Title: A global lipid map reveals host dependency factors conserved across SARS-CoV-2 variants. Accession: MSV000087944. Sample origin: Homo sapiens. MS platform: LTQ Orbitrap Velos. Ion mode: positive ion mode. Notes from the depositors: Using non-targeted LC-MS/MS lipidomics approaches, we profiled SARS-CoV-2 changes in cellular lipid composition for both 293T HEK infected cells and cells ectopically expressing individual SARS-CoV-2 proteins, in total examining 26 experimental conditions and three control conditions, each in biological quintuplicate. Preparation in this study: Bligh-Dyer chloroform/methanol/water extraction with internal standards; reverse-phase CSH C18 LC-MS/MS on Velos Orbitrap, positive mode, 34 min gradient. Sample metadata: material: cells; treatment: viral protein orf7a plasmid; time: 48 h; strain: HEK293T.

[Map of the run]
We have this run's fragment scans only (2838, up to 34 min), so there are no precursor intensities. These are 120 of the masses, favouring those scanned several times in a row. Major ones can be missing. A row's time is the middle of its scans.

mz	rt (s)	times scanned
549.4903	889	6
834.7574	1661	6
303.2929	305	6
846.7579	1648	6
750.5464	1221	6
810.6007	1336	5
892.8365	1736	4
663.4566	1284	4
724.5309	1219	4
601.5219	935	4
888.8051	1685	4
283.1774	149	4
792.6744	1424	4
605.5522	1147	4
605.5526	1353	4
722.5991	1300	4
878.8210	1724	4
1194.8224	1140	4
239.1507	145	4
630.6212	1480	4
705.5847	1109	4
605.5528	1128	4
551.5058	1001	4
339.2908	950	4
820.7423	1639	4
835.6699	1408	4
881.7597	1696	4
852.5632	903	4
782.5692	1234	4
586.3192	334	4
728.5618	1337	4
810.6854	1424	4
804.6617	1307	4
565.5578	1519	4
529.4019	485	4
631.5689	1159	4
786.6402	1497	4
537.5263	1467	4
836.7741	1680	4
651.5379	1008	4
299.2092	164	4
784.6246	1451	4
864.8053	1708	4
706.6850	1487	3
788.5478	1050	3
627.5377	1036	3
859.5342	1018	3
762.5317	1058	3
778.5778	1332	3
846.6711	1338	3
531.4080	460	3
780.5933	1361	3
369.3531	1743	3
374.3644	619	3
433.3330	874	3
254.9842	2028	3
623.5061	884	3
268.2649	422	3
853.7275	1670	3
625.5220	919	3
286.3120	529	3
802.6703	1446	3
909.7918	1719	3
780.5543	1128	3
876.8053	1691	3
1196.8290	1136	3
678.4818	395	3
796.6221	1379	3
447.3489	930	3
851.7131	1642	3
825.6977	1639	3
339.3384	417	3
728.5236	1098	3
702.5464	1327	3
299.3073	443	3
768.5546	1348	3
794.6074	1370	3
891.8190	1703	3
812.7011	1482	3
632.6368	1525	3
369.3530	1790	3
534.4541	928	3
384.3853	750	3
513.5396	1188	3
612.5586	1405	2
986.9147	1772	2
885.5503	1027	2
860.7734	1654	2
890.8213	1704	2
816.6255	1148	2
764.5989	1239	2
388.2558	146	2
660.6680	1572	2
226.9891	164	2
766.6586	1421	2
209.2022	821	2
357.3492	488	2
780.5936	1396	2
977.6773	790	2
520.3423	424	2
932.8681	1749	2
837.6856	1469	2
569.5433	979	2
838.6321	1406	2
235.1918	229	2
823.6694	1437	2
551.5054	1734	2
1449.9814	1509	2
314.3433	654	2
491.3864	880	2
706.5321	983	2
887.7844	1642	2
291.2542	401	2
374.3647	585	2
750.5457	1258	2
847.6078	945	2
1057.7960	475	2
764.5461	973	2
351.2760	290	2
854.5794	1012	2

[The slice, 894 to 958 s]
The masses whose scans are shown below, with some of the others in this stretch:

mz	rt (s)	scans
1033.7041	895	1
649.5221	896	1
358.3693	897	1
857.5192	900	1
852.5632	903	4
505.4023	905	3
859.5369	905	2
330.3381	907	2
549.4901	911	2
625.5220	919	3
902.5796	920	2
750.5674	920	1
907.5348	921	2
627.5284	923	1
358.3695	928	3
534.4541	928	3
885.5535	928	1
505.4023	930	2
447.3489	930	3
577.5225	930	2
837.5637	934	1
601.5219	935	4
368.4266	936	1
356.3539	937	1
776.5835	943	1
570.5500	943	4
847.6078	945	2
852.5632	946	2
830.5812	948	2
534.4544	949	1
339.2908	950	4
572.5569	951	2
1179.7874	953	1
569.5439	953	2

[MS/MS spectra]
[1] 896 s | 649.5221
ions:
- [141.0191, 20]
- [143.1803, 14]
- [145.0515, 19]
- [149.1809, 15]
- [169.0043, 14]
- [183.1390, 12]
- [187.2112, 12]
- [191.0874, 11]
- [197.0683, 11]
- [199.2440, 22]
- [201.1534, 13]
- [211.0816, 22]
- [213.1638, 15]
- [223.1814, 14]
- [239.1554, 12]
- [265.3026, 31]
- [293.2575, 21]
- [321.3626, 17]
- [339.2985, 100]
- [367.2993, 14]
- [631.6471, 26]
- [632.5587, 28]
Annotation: Ion formula probably C43H69O4+. A better scan would help confirm this. Much of the strong signal is not assigned to this ion.

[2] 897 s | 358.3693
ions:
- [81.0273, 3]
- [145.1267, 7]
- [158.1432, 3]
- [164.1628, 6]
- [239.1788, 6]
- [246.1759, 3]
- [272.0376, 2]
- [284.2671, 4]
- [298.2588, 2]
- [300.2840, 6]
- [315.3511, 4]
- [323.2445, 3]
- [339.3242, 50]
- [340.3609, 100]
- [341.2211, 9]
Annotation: Ion formula probably C22H48NO2+.

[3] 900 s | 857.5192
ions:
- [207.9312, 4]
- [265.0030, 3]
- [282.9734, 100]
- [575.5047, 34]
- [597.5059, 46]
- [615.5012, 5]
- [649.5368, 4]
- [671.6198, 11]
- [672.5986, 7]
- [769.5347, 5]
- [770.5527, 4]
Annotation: Likely the lipid PI 34:2 (C43H79O13P, [M+Na]+). A better scan would help confirm this.
Fragment ions:
  615.5012 C39H67O5+

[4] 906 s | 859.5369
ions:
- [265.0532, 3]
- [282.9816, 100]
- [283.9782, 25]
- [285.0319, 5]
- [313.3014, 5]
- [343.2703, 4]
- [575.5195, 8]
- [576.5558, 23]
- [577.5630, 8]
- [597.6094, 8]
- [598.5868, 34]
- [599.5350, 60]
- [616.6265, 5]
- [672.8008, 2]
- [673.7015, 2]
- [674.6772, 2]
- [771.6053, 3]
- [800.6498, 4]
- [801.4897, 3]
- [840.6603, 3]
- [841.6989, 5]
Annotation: Ion formula probably C45H80O13P+. A better scan would help confirm this.

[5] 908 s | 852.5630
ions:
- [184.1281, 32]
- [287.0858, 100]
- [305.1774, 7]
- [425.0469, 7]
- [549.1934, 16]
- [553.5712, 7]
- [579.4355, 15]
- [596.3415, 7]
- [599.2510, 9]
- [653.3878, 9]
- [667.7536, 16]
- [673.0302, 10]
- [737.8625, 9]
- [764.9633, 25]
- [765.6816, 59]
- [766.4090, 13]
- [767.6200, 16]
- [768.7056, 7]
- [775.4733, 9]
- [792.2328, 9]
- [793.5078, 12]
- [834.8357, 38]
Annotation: Comes out with scan 3, and together they fit one molecule, C43H79O13P, as [M+Na]+ there and [M+NH4]+ here. The ion is then C43H83NO13P+.

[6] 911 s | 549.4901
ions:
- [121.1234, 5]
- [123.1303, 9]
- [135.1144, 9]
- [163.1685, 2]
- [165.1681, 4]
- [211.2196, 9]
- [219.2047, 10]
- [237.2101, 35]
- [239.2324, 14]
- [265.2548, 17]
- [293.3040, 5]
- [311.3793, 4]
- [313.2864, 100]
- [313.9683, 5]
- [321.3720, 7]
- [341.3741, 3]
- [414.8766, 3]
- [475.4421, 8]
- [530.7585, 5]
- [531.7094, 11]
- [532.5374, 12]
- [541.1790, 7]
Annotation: Ion formula probably C35H65O4+. Much of the strong signal is not assigned to this ion.

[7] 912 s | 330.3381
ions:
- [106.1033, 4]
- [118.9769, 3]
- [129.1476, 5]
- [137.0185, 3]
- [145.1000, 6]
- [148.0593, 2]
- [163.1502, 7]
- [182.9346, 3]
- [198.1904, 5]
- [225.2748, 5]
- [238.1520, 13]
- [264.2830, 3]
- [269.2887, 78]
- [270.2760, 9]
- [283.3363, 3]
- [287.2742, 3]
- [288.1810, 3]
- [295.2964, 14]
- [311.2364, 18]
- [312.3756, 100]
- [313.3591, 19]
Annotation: The ion is C20H44NO2+. Much of the strong signal is not assigned to this ion.

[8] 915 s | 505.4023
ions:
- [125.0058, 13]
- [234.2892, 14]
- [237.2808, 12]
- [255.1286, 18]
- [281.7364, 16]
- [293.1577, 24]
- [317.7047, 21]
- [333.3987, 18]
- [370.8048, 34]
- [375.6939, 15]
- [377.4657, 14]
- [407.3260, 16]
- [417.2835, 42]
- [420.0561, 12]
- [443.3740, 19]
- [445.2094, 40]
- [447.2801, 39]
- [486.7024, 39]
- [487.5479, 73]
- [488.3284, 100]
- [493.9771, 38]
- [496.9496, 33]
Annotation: Ion formula probably C30H53N2O4+. A better scan would help confirm this. Much of the strong signal is not assigned to this ion.

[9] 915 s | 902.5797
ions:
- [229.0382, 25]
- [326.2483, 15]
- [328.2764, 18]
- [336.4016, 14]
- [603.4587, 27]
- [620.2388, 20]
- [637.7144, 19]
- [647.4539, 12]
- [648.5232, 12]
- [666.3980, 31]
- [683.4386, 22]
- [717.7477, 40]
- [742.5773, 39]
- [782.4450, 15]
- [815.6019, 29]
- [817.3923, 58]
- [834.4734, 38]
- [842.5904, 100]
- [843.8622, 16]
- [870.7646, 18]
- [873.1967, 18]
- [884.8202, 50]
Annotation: Ion formula probably C47H85NO13P+. Much of the strong signal is not assigned to this ion.

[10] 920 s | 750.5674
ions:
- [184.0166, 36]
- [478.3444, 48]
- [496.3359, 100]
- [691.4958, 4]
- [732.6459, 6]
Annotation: Ion formula probably C40H81NO9P+. A better scan would help confirm this.

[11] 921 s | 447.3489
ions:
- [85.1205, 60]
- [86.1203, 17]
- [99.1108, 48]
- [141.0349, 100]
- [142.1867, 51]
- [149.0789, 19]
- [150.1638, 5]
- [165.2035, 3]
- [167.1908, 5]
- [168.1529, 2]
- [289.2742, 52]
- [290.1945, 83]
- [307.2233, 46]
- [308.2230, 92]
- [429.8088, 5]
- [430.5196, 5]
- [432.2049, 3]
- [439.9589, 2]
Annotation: Ion formula probably C28H47O4+. Much of the strong signal is not assigned to this ion.

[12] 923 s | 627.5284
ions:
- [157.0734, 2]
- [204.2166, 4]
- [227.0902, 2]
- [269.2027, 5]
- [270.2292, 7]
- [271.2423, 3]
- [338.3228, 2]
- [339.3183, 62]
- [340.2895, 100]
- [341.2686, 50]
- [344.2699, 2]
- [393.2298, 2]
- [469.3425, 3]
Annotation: Ion formula probably C41H69O4+. The selected precursor is its M+2 isotope peak.

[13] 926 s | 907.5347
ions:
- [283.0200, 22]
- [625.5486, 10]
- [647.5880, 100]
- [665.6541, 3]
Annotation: Ion formula probably C47H81NaO13P+.

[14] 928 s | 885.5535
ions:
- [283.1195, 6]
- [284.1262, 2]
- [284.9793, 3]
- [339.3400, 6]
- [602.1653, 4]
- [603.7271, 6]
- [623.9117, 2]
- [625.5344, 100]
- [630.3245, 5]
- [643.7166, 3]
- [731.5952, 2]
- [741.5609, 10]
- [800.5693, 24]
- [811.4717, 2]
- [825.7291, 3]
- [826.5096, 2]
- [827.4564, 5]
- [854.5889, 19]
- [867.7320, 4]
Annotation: Tentatively the lipid PI 38:5 (C47H81O13P, [M+H]+). A better scan would help confirm this.
Fragment ions:
  283.1195 C14H19O6+
  625.5344 C38H74O4P+

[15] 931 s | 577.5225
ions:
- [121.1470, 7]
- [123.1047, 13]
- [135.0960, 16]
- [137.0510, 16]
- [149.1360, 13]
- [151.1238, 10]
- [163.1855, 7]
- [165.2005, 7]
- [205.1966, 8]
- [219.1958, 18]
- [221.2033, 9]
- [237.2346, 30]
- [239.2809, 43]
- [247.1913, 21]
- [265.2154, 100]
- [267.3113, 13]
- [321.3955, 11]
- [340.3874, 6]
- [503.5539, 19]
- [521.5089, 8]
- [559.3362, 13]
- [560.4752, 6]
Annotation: The ion is C37H69O4+. A better scan would help confirm this. Much of the strong signal is not assigned to this ion.

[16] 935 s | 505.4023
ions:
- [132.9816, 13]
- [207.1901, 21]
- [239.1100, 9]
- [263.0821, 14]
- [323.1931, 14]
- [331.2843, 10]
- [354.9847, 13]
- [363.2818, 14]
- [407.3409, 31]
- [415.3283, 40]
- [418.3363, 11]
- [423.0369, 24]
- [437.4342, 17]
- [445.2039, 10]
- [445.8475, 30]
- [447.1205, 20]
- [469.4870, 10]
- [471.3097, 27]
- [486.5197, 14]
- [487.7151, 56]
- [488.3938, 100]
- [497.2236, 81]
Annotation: Ion formula probably C30H53N2O4+. A better scan would help confirm this. Much of the strong signal is not assigned to this ion.

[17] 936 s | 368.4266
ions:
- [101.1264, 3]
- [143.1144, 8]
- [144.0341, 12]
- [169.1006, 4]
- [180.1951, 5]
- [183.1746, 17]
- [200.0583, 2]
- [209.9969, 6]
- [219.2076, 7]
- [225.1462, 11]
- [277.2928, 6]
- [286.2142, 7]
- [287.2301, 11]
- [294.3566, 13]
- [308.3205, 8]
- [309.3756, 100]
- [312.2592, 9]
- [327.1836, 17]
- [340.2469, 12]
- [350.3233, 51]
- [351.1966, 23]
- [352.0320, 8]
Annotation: Ion formula probably C25H54N+. Much of the strong signal is not assigned to this ion.

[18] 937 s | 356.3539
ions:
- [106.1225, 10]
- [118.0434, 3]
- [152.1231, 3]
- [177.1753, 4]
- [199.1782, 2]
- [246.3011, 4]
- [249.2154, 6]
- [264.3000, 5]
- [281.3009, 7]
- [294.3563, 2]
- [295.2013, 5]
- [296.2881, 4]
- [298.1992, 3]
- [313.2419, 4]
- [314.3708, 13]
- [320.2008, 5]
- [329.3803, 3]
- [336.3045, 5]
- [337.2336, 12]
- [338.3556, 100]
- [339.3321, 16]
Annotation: The ion is C22H46NO2+. Much of the strong signal is not assigned to this ion.

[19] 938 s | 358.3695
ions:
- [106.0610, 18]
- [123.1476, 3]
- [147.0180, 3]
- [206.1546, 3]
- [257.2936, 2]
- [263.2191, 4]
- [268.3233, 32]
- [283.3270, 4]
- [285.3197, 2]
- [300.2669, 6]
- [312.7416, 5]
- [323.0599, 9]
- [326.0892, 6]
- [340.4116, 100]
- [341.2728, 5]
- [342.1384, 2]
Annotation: Ion formula probably C22H48NO2+.

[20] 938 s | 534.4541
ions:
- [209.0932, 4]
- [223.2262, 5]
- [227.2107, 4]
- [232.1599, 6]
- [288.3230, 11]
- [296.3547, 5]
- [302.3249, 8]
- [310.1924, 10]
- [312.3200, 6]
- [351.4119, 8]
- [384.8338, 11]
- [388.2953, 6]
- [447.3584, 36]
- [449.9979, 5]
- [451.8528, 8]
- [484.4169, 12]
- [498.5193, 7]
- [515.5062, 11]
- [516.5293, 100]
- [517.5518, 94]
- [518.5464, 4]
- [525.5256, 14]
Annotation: Ion formula probably C33H60NO4+. A better scan would help confirm this. Much of the strong signal is not assigned to this ion.

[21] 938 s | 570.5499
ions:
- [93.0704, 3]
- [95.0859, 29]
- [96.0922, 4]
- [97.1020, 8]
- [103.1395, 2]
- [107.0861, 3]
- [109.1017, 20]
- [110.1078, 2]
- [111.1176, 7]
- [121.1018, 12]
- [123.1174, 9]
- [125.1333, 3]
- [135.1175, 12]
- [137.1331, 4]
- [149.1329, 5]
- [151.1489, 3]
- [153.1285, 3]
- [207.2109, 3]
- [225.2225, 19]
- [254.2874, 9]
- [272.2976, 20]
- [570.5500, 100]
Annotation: Low-mass fragments fit 153.1285 C10H17O+, 151.1489 C11H19+, 149.1329 C11H17+, 137.1331 C10H17+, 135.1175 C10H15+, 125.1333 C9H17+, 123.1174 C9H15+, 121.1018 C9H13+, 111.1176 C8H15+, 109.1017 C8H13+, 107.0861 C8H11+, 97.1020 C7H13+, 95.0859 C7H11+, 93.0704 C7H9+. No confident formula. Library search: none.

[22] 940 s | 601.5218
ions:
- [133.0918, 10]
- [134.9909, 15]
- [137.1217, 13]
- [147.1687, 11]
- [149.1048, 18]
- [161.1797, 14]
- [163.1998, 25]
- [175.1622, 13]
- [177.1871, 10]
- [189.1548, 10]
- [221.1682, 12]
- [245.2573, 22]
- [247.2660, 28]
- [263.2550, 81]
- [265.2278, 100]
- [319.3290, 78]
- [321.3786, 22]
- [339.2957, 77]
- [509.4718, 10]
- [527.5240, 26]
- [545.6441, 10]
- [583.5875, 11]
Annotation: Ion formula probably C39H69O4+. Much of the strong signal is not assigned to this ion.

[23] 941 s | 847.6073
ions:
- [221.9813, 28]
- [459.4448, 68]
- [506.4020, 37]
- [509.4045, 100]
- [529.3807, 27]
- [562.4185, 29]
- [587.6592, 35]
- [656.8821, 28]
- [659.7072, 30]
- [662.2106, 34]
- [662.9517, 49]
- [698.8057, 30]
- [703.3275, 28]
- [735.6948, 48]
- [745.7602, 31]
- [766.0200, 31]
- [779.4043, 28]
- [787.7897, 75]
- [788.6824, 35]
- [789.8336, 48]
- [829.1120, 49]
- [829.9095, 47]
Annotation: Ion formula probably C48H83N2O10+. Much of the strong signal is not assigned to this ion.

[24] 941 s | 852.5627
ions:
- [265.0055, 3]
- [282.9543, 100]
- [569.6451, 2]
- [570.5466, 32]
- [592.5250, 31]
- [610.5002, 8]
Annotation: Ion formula probably C43H83NO13P+. A better scan would help confirm this.

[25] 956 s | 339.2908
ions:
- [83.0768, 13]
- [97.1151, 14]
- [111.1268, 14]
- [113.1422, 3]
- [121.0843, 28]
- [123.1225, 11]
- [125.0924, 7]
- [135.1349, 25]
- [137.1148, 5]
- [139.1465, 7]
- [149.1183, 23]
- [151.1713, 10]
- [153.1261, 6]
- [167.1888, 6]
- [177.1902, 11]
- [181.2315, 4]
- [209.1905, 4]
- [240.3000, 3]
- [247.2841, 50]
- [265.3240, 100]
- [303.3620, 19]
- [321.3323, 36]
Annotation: Ion formula probably C21H39O3+. A better scan would help confirm this. Much of the strong signal is not assigned to this ion.

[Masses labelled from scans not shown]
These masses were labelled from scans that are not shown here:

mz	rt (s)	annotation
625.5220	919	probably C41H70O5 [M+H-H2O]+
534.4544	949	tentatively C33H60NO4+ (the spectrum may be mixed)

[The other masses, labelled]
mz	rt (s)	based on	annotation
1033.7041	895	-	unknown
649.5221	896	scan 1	tentatively C43H69O4+ (the spectrum may be mixed)
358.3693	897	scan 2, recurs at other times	tentatively C22H48NO2+ (perhaps background, or a peak's tail)
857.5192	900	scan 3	likely PI 34:2, C43H79O13P [M+Na]+
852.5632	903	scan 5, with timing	probably [M+NH4]+ of the molecule that gives 857.5192 (likely PI 34:2)
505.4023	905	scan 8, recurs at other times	tentatively C30H53N2O4+ (the spectrum may be mixed) (perhaps background, or a peak's tail)
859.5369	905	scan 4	tentatively C45H80O13P+
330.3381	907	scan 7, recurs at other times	probably C20H44NO2+ (the spectrum may be mixed) (perhaps background, or a peak's tail)
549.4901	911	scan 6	tentatively C35H65O4+ (the spectrum may be mixed)
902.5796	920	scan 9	tentatively C47H85NO13P+ (the spectrum may be mixed)
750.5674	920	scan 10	tentatively C40H81NO9P+
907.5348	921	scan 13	tentatively C47H81NaO13P+
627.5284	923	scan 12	perhaps an isotope peak of C41H69O4+
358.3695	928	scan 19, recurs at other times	tentatively C22H48NO2+ (perhaps background, or a peak's tail)
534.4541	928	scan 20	tentatively C33H60NO4+ (the spectrum may be mixed)
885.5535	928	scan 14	tentatively PI 38:5, C47H81O13P [M+H]+
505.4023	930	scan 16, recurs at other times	tentatively C30H53N2O4+ (the spectrum may be mixed) (perhaps background, or a peak's tail)
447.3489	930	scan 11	tentatively C28H47O4+ (the spectrum may be mixed)
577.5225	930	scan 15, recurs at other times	probably C37H69O4+ (the spectrum may be mixed) (perhaps background, or a peak's tail)
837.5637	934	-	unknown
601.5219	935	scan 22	tentatively C39H69O4+ (the spectrum may be mixed)
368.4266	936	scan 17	tentatively C25H54N+ (the spectrum may be mixed)
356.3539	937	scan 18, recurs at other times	probably C22H46NO2+ (the spectrum may be mixed) (perhaps background, or a peak's tail)
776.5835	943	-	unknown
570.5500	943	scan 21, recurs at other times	unknown (perhaps background, or a peak's tail)
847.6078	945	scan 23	tentatively C48H83N2O10+ (the spectrum may be mixed)
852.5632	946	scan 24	tentatively C43H83NO13P+
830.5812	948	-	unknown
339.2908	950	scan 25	tentatively C21H39O3+ (the spectrum may be mixed)
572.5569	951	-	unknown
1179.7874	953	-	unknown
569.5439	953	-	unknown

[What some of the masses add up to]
- At 900 s, 2 masses probably come from one molecule, likely PI 34:2 (C43H79O13P): 857.5192 [M+Na]+ and 852.5632 [M+NH4]+.